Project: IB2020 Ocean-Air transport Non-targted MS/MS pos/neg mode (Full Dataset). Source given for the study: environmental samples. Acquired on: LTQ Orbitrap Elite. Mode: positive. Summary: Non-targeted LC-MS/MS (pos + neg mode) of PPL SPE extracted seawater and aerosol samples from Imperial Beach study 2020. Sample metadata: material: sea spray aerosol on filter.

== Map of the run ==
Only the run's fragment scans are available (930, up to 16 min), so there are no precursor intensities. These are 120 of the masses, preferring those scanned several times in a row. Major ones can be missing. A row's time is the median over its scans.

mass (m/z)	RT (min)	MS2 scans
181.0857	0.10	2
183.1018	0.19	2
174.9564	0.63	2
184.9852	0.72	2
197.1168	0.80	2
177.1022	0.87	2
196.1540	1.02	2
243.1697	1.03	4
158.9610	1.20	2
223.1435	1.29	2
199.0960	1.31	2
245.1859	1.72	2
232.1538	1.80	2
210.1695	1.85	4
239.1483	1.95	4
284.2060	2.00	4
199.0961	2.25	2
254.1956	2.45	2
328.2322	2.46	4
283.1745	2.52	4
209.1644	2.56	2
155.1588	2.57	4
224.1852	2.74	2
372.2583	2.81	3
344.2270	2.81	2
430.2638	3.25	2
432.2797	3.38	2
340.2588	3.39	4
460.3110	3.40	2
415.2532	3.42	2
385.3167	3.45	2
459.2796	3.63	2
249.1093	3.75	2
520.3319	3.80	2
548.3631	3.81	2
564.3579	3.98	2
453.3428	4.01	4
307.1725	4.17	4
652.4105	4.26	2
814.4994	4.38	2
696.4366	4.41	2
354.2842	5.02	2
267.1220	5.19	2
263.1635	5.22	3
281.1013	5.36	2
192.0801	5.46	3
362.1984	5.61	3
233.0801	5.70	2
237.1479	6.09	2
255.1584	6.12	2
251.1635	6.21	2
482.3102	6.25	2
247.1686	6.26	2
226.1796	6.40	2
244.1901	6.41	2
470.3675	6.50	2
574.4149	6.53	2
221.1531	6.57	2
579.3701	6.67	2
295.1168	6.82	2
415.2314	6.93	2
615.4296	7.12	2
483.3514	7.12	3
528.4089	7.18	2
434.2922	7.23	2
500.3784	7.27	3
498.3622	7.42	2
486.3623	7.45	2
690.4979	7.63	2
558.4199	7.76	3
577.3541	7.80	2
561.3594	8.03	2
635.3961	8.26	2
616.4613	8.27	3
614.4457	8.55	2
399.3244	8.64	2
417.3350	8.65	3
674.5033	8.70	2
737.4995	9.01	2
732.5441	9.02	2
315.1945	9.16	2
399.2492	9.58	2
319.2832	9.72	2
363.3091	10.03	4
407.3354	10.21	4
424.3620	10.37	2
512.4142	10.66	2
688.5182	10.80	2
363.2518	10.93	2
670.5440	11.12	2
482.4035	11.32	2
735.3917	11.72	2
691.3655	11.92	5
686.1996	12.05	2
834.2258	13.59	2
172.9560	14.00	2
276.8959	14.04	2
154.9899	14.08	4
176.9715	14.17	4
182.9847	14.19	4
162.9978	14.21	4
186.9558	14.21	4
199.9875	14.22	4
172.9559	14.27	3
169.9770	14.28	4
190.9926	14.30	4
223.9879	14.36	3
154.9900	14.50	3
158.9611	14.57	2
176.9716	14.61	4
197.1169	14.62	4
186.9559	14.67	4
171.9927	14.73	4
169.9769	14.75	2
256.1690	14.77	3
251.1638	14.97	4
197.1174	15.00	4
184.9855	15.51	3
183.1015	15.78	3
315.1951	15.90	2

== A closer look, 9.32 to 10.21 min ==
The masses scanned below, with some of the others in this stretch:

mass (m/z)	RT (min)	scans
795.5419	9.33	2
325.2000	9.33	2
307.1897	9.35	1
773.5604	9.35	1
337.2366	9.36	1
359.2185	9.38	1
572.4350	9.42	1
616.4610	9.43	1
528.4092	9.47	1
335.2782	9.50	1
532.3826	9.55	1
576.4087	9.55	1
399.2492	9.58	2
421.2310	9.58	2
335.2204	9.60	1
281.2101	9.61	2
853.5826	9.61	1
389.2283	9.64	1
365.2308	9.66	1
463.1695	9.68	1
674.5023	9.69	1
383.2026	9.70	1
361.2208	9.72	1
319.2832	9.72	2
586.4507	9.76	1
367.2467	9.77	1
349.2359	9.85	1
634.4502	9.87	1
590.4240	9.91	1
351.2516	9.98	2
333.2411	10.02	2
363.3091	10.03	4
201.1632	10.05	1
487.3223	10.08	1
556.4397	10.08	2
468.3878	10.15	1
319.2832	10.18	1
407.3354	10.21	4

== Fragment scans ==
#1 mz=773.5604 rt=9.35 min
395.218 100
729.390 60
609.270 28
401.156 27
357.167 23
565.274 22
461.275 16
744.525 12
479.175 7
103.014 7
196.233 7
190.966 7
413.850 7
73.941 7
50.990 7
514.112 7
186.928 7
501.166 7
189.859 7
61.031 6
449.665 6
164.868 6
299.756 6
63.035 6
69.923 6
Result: Tentative composition C39H81O14+. A better scan would help confirm this.

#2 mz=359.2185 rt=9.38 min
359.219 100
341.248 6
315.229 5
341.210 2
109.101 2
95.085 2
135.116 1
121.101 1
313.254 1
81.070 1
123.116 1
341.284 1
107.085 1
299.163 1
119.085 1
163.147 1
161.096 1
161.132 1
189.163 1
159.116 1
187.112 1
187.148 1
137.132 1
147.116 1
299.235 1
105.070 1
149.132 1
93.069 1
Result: Tentative composition C20H32NaO4+.
Peak assignments: 359.219 precursor; 315.229 C19H32NaO2+; 189.163 C14H21+; 187.148 C14H19+; 163.147 C12H19+; 161.132 C12H17+; 161.096 C11H13O+; 159.116 C12H15+; 149.132 C11H17+; 147.116 C11H15+; 137.132 C10H17+; 135.116 C10H15+; 123.116 C9H15+; 121.101 C9H13+; 119.085 C9H11+; 109.101 C8H13+; 107.085 C8H11+; 105.070 C8H9+; 95.085 C7H11+; 93.069 C7H9+; 81.070 C6H9+

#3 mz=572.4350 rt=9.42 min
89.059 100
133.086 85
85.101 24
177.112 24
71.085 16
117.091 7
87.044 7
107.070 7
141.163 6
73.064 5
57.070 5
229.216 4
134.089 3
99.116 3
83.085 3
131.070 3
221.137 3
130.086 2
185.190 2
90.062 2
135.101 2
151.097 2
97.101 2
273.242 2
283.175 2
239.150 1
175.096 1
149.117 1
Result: [M+NH4]+ of C28H58O10; a weak lead is CCCCCCCCCCOCCOCCOCCOCCOCCOCCOCCOCCOCCO or something close to it. Likely class: Organooxygen compounds.
Peak assignments: 229.216 C14H29O2+; 177.112 C8H17O4+; 141.163 C10H21+; 133.086 C6H13O3+; 117.091 C6H13O2+; 107.070 C4H11O3+; 89.059 C4H9O2+; 87.044 C4H7O2+; 85.101 C6H13+; 73.064 C4H9O+; 71.085 C5H11+; 57.070 C4H9+

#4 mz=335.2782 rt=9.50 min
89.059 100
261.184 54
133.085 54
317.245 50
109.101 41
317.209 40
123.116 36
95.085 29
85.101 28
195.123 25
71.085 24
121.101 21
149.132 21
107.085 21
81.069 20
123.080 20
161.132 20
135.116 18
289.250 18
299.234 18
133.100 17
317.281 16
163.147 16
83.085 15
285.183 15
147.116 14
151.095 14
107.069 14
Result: Tentative composition C18H39O5+.
Chance of each structure for C18H38O5 [M+H]+: 2-[2-[2-(2-decoxyethoxy)ethoxy]ethoxy]ethanol, CCCCCCCCCCOCCOCCOCCOCCO: 0.07; 2-[2-[2-[2-(3-methylnonoxy)ethoxy]ethoxy]ethoxy]ethanol, CCCCCCC(C)CCOCCOCCOCCOCCO: 0.04; not listed: 0.89
Peak assignments: 195.123 C8H19O5+; 163.147 C12H19+; 161.132 C12H17+; 151.095 C6H15O4+; 149.132 C11H17+; 147.116 C11H15+; 135.116 C10H15+; 133.100 C10H13+; 123.116 C9H15+; 123.080 C8H11O+; 121.101 C9H13+; 109.101 C8H13+; 107.085 C8H11+; 107.069 C4H11O3+; 95.085 C7H11+; 85.101 C6H13+; 83.085 C6H11+; 81.069 C6H9+; 71.085 C5H11+

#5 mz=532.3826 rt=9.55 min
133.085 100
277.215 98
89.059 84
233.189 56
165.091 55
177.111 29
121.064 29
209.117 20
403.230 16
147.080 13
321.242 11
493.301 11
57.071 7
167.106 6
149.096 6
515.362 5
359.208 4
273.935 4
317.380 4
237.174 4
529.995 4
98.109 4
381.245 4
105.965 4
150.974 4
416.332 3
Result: [M+NH4]+ of C28H50O8, probably CC(C)(C)CC(C)(C)c1ccc(OCCOCCOCCOCCOCCOCCOCCO)cc1. Likely class: Benzene and substituted derivatives.
Chance of each structure for C28H50O8 [M+NH4]+: CC(C)(C)CC(C)(C)c1ccc(OCCOCCOCCOCCOCCOCCOCCO)cc1: 0.73; not listed: 0.27
Peak assignments: 403.230 C20H35O8+ from *c1ccc(OCCOCCOCCOCCOCCOCCOCCO)cc1; 277.215 C18H29O2+ from *CCOCCOc1ccc(C(C)(C)CC(C)(C)C)cc1; 233.189 C16H25O+ from *CCOc1ccc(C(C)(C)CC(C)(C)C)cc1; 209.117 C12H17O3+; 167.106 C10H15O2+; 165.091 C10H13O2+; 149.096 C10H13O+; 147.080 C10H11O+; 121.064 C8H9O+; 57.071 C4H9+ from *C(C)(C)C

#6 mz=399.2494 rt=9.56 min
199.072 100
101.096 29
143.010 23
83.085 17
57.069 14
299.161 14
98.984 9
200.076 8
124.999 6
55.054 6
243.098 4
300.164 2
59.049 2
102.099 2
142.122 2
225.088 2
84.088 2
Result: [M+H]+ of Tri(butoxyethyl)phosphate (C18H39O7P); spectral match. CCCCOCCOP(=O)(OCCOCCCC)OCCOCCCC. (Organic acids and derivatives / Organic phosphoric acids and derivatives).
Peak assignments: 299.161 C12H28O6P+; 243.098 C8H20O6P+; 225.088 C8H18O5P+; 199.072 C6H16O5P+; 143.010 C2H8O5P+; 124.999 C2H6O4P+; 101.096 C6H13O+; 98.984 H4O4P+; 83.085 C6H11+; 59.049 C3H7O+; 57.069 C4H9+

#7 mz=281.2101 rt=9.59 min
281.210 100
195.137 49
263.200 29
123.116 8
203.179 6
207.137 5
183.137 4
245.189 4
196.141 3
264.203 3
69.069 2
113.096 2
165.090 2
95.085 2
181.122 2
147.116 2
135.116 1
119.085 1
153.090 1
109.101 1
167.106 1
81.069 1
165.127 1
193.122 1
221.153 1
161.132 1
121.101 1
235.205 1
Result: The ion is C17H29O3+.
Peak assignments: 281.210 precursor; 263.200 C17H27O2+; 245.189 C17H25O+; 207.137 C13H19O2+; 203.179 C15H23+; 195.137 C12H19O2+; 183.137 C11H19O2+; 181.122 C11H17O2+; 165.090 C10H13O2+; 123.116 C9H15+; 113.096 C7H13O+; 95.085 C7H11+; 69.069 C5H9+

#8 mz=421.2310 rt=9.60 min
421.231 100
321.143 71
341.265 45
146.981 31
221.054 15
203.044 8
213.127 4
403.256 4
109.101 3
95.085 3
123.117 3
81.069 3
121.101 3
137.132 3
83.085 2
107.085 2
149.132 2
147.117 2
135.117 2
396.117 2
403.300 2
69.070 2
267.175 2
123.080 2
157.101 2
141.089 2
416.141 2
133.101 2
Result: Elutes with scan 6, and together they fit one molecule, C18H39O7P, as [M+H]+ there and [M+Na]+ here. Likely Tri(butoxyethyl)phosphate, CCCCOCCOP(=O)(OCCOCCCC)OCCOCCCC or a close isomer (C18H39O7P, [M+Na]+).
Chance of each structure for C18H39O7P [M+Na]+: Tri(butoxyethyl)phosphate, CCCCOCCOP(=O)(OCCOCCCC)OCCOCCCC: 0.32; tris(6-hydroxyhexyl) phosphate, O=P(OCCCCCCO)(OCCCCCCO)OCCCCCCO: 0.14; tris[2-(2-methylpropoxy)ethyl] phosphate, CC(C)COCCOP(=O)(OCCOCC(C)C)OCCOCC(C)C: 0.05; not listed: 0.49
Peak assignments: 421.231 precursor; 341.265 C18H38NaO4+; 321.143 C12H27NaO6P+; 221.054 C6H15NaO5P+; 213.127 C15H17O+; 203.044 C6H13NaO4P+; 146.981 C2H5NaO4P+; 109.101 C8H13+; 95.085 C7H11+

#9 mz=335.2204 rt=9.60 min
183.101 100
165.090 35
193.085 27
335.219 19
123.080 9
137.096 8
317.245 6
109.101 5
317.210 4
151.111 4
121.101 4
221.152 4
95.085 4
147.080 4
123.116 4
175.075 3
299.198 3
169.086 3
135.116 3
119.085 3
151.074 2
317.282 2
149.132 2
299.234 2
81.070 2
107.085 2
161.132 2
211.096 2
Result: The ion is C20H31O4+.
Peak assignments: 335.219 precursor; 317.210 C20H29O3+; 193.085 C11H13O3+; 183.101 C10H15O3+; 165.090 C10H13O2+; 137.096 C9H13O+; 123.080 C8H11O+; 109.101 C8H13+

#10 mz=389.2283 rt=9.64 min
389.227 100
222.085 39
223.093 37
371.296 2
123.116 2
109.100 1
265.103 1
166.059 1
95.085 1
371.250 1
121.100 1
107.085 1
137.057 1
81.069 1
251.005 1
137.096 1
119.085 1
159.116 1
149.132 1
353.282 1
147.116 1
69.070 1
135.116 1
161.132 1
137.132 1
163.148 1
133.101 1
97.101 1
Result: Ion C21H34NaO5+, likely [M+Na]+ of C21H34O5; structure open.
Peak assignments: 389.227 precursor; 223.093 C10H16NaO4+

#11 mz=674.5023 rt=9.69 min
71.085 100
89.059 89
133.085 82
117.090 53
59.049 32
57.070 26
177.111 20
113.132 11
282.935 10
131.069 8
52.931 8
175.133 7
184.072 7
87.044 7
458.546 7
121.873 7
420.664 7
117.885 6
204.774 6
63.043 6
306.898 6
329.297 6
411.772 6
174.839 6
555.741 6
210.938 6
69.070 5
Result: Ion C33H72NO12+, likely [M+NH4]+ of C33H68O12; structure open. Likely class: Organooxygen compounds.
Chance of each structure for C33H68O12 [M+NH4]+: CCCCCCCCOCC(C)OCC(C)OCC(C)OCCOCCOCCOCCOCCOCCOCCOCCO (in silico): 0.21; CCCCCCCCCCCOCCOCCOCCOCCOCCOCCOCCOCCOCCOCCOCCO: 0.04; not listed: 0.75
Peak assignments: 177.111 C8H17O4+; 133.085 C6H13O3+; 131.069 C6H11O3+; 117.090 C6H13O2+; 113.132 C8H17+; 89.059 C4H9O2+; 87.044 C4H7O2+; 71.085 C5H11+; 69.070 C5H9+; 63.043 C2H7O2+; 59.049 C3H7O+; 57.070 C4H9+

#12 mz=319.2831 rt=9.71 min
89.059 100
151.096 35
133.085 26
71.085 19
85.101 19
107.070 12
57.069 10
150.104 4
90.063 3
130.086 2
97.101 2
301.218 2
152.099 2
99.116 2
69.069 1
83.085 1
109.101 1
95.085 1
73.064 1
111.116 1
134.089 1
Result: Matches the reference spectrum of Triethylene Glycol Monododecyl Ether. Formula C18H38O4, ion [M+H]+, structure CCCCCCCCCCCCOCCOCCOCCO. The spectrum does not place double bonds or branches.
Peak assignments: 151.096 C6H15O4+; 107.070 C4H11O3+; 99.116 C7H15+; 97.101 C7H13+; 85.101 C6H13+; 73.064 C4H9O+; 71.085 C5H11+; 57.069 C4H9+

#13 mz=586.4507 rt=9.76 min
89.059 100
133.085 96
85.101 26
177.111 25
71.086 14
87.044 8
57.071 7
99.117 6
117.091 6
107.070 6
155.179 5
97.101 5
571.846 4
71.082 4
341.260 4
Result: [M+NH4]+ of C29H60O10; a weak lead is CCCCCCCCCCCOCCOCCOCCOCCOCCOCCOCCOCCOCCO or something close to it. Likely class: Organooxygen compounds.
Peak assignments: 177.111 C8H17O4+; 155.179 C11H23+; 133.085 C6H13O3+; 117.091 C6H13O2+; 107.070 C4H11O3+; 99.117 C7H15+; 97.101 C7H13+; 89.059 C4H9O2+; 87.044 C4H7O2+; 85.101 C6H13+; 71.086 C5H11+; 57.071 C4H9+

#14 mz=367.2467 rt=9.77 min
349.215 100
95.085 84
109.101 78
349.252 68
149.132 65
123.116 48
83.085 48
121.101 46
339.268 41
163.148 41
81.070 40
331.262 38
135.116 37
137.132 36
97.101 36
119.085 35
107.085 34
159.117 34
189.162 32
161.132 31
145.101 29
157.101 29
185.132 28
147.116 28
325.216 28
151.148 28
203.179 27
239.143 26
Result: Tentative composition C21H35O5+.
Chance of each structure for C21H34O5 [M+H]+: Cortolone, CC12CCC(O)CC1CCC1C2C(=O)CC2(C)C1CCC2(O)C(O)CO: 0.37; not listed: 0.63
Peak assignments: 203.179 C15H23+; 189.162 C14H21+; 185.132 C14H17+; 163.148 C12H19+; 161.132 C12H17+; 159.117 C12H15+; 157.101 C12H13+; 151.148 C11H19+; 149.132 C11H17+; 147.116 C11H15+; 145.101 C11H13+; 137.132 C10H17+; 135.116 C10H15+; 123.116 C9H15+; 121.101 C9H13+; 119.085 C9H11+; 109.101 C8H13+; 107.085 C8H11+; 97.101 C7H13+; 95.085 C7H11+; 83.085 C6H11+; 81.070 C6H9+

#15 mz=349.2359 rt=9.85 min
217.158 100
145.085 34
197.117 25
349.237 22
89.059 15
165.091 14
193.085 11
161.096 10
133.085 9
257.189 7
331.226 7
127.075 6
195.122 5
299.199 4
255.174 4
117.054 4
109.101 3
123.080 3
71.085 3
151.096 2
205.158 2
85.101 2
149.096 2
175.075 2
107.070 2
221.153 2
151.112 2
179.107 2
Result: The ion is C21H33O4+.
Peak assignments: 349.237 precursor; 331.226 C21H31O3+; 299.199 C20H27O2+; 257.189 C18H25O+; 255.174 C18H23O+; 217.158 C15H21O+; 197.117 C11H17O3+; 193.085 C11H13O3+; 165.091 C10H13O2+; 161.096 C11H13O+; 145.085 C7H13O3+; 127.075 C7H11O2+

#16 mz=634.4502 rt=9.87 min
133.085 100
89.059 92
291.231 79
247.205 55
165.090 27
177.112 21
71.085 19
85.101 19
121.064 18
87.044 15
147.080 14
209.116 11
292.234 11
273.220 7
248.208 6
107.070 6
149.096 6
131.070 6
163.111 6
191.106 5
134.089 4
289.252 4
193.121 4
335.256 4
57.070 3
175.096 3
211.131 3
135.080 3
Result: C33H60O10, seen as [M+NH4]+. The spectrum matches Nonoxynol-9, CCCCCCCCCc1ccc(OCCOCCOCCOCCOCCOCCOCCOCCOCCO)cc1 (MSI level 2). No standard was run, so an isomer is possible.
Peak assignments: 335.256 C21H35O3+ from *CCOCCOCCOc1ccc(CCCCCCCCC)cc1; 291.231 C19H31O2+ from *CCOCCOc1ccc(CCCCCCCCC)cc1; 273.220 C19H29O+; 247.205 C17H27O+ from *CCOc1ccc(CCCCCCCCC)cc1; 211.131 C12H19O3+; 209.116 C12H17O3+; 193.121 C12H17O2+; 191.106 C12H15O2+; 177.112 C8H17O4+ from *CCOCCOCCOCCO; 175.096 C8H15O4+; 165.090 C10H13O2+; 163.111 C11H15O+; 149.096 C10H13O+; 147.080 C10H11O+; 135.080 C9H11O+; 133.085 C6H13O3+ from *CCOCCOCCO; 131.070 C6H11O3+; 121.064 C8H9O+; 107.070 C4H11O3+ from *OCCOCCO; 89.059 C4H9O2+ from *CCOCCO; 87.044 C4H7O2+; 85.101 C6H13+ from *CCCCCC; 71.085 C5H11+ from *CCCCC; 57.070 C4H9+ from *CCCC

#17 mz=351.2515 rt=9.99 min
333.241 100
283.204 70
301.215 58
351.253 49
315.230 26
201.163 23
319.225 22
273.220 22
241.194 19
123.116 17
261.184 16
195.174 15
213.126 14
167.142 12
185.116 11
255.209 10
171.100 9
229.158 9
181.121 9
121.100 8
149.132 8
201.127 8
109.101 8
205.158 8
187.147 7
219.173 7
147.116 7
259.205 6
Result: The ion is C21H35O4+. Likely class: Prenol lipids.
Peak assignments: 351.253 precursor; 333.241 C21H33O3+; 319.225 C20H31O3+; 315.230 C21H31O2+; 301.215 C20H29O2+; 283.204 C20H27O+; 273.220 C19H29O+; 261.184 C17H25O2+; 259.205 C18H27O+; 255.209 C19H27+; 241.194 C18H25+; 219.173 C15H23O+; 205.158 C14H21O+; 201.163 C15H21+; 195.174 C13H23O+; 187.147 C14H19+; 185.116 C10H17O3+; 181.121 C11H17O2+; 171.100 C9H15O3+; 167.142 C11H19O+; 149.132 C11H17+; 147.116 C11H15+; 123.116 C9H15+; 121.100 C9H13+; 109.101 C8H13+

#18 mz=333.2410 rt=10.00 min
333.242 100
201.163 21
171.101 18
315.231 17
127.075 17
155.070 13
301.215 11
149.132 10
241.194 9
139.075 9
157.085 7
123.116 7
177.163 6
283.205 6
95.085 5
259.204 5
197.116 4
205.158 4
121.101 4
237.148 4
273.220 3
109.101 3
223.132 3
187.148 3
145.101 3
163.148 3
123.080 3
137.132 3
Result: The ion is C21H33O3+.
Peak assignments: 333.242 precursor; 315.231 C21H31O2+; 301.215 C20H29O2+; 283.205 C20H27O+; 273.220 C19H29O+; 259.204 C18H27O+; 241.194 C18H25+; 237.148 C14H21O3+; 223.132 C13H19O3+; 205.158 C14H21O+; 201.163 C15H21+; 197.116 C11H17O3+; 187.148 C14H19+; 177.163 C13H21+; 171.101 C9H15O3+; 163.148 C12H19+; 157.085 C8H13O3+; 155.070 C8H11O3+; 149.132 C11H17+; 145.101 C11H13+; 139.075 C8H11O2+; 137.132 C10H17+; 127.075 C7H11O2+; 123.116 C9H15+; 123.080 C8H11O+; 121.101 C9H13+; 109.101 C8H13+; 95.085 C7H11+

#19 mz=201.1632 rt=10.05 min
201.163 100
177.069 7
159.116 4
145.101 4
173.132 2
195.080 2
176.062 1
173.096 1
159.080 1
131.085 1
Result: The ion is C15H21+.

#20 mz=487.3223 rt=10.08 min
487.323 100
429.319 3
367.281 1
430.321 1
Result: The ion is C24H48NaO8+.
Peak assignments: 487.323 precursor; 429.319 C24H45O6+; 367.281 C20H40NaO4+

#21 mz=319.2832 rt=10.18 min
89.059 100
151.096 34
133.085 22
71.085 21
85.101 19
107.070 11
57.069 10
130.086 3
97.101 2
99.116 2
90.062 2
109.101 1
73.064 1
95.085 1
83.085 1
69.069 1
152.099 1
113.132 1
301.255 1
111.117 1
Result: [M+H]+, C18H38O4, CCCCCCCCCCCCOCCOCCOCCO, Triethylene Glycol Monododecyl Ether [level 2] Chain isomers are possible.
Peak assignments: 151.096 C6H15O4+; 107.070 C4H11O3+; 99.116 C7H15+; 97.101 C7H13+; 85.101 C6H13+; 73.064 C4H9O+; 71.085 C5H11+; 57.069 C4H9+

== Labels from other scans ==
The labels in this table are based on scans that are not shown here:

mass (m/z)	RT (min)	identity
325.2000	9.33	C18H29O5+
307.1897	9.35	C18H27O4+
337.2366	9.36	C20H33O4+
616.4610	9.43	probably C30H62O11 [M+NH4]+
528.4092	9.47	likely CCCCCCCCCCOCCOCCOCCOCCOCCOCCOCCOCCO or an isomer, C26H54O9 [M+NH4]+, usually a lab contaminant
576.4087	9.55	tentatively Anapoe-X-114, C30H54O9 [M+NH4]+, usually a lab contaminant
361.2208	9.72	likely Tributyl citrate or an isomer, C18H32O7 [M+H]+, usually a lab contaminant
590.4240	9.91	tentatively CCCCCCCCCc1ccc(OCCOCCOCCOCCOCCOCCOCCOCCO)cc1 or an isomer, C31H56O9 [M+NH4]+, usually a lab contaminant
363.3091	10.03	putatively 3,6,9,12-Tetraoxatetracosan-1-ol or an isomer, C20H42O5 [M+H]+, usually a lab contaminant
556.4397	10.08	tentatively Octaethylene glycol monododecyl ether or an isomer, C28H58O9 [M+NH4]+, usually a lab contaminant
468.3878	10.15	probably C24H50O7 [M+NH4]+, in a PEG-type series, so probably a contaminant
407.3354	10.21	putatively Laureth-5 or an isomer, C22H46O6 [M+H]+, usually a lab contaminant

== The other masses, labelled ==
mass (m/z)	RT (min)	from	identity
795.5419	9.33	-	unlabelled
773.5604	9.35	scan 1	tentatively C39H81O14+
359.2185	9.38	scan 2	tentatively C20H32NaO4+
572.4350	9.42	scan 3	tentatively CCCCCCCCCCOCCOCCOCCOCCOCCOCCOCCOCCOCCO or an isomer, C28H58O10 [M+NH4]+, usually a lab contaminant
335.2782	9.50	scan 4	tentatively C18H39O5+
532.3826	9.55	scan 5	likely CC(C)(C)CC(C)(C)c1ccc(OCCOCCOCCOCCOCCOCCOCCO)cc1, C28H50O8 [M+NH4]+, usually a lab contaminant
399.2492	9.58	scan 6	putatively Tri(butoxyethyl)phosphate, C18H39O7P [M+H]+, usually a lab contaminant
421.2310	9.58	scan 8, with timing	probably [M+Na]+ of the molecule that gives 399.2492 (putatively Tri(butoxyethyl)phosphate), usually a lab contaminant
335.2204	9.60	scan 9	C20H31O4+
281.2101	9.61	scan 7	C17H29O3+
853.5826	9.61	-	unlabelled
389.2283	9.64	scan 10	probably C21H34O5 [M+Na]+
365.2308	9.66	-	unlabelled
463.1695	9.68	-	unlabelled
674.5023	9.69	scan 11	probably C33H68O12 [M+NH4]+
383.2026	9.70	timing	probably [M+Na]+ of the molecule that gives 361.2208 (likely Tributyl citrate or an isomer), usually a lab contaminant
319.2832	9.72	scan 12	putatively Triethylene Glycol Monododecyl Ether or an isomer, C18H38O4 [M+H]+, usually a lab contaminant
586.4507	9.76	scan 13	tentatively CCCCCCCCCCCOCCOCCOCCOCCOCCOCCOCCOCCOCCO or an isomer, C29H60O10 [M+NH4]+, usually a lab contaminant
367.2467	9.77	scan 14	tentatively C21H35O5+
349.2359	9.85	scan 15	C21H33O4+
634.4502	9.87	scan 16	putatively Nonoxynol-9, C33H60O10 [M+NH4]+, usually a lab contaminant
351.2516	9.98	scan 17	C21H35O4+
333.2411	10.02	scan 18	C21H33O3+
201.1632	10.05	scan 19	probably C15H21+
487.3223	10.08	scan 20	C24H48NaO8+
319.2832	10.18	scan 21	putatively Triethylene Glycol Monododecyl Ether or an isomer, C18H38O4 [M+H]+, usually a lab contaminant

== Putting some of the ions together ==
- At 9.58 min, 2 masses probably come from one molecule, putatively Tri(butoxyethyl)phosphate (C18H39O7P), usually a lab contaminant: 399.2492 [M+H]+ and 421.2310 [M+Na]+.
- At 9.72 min, 2 masses probably come from one molecule, likely Tributyl citrate or an isomer (C18H32O7), usually a lab contaminant: 361.2208 [M+H]+ and 383.2026 [M+Na]+.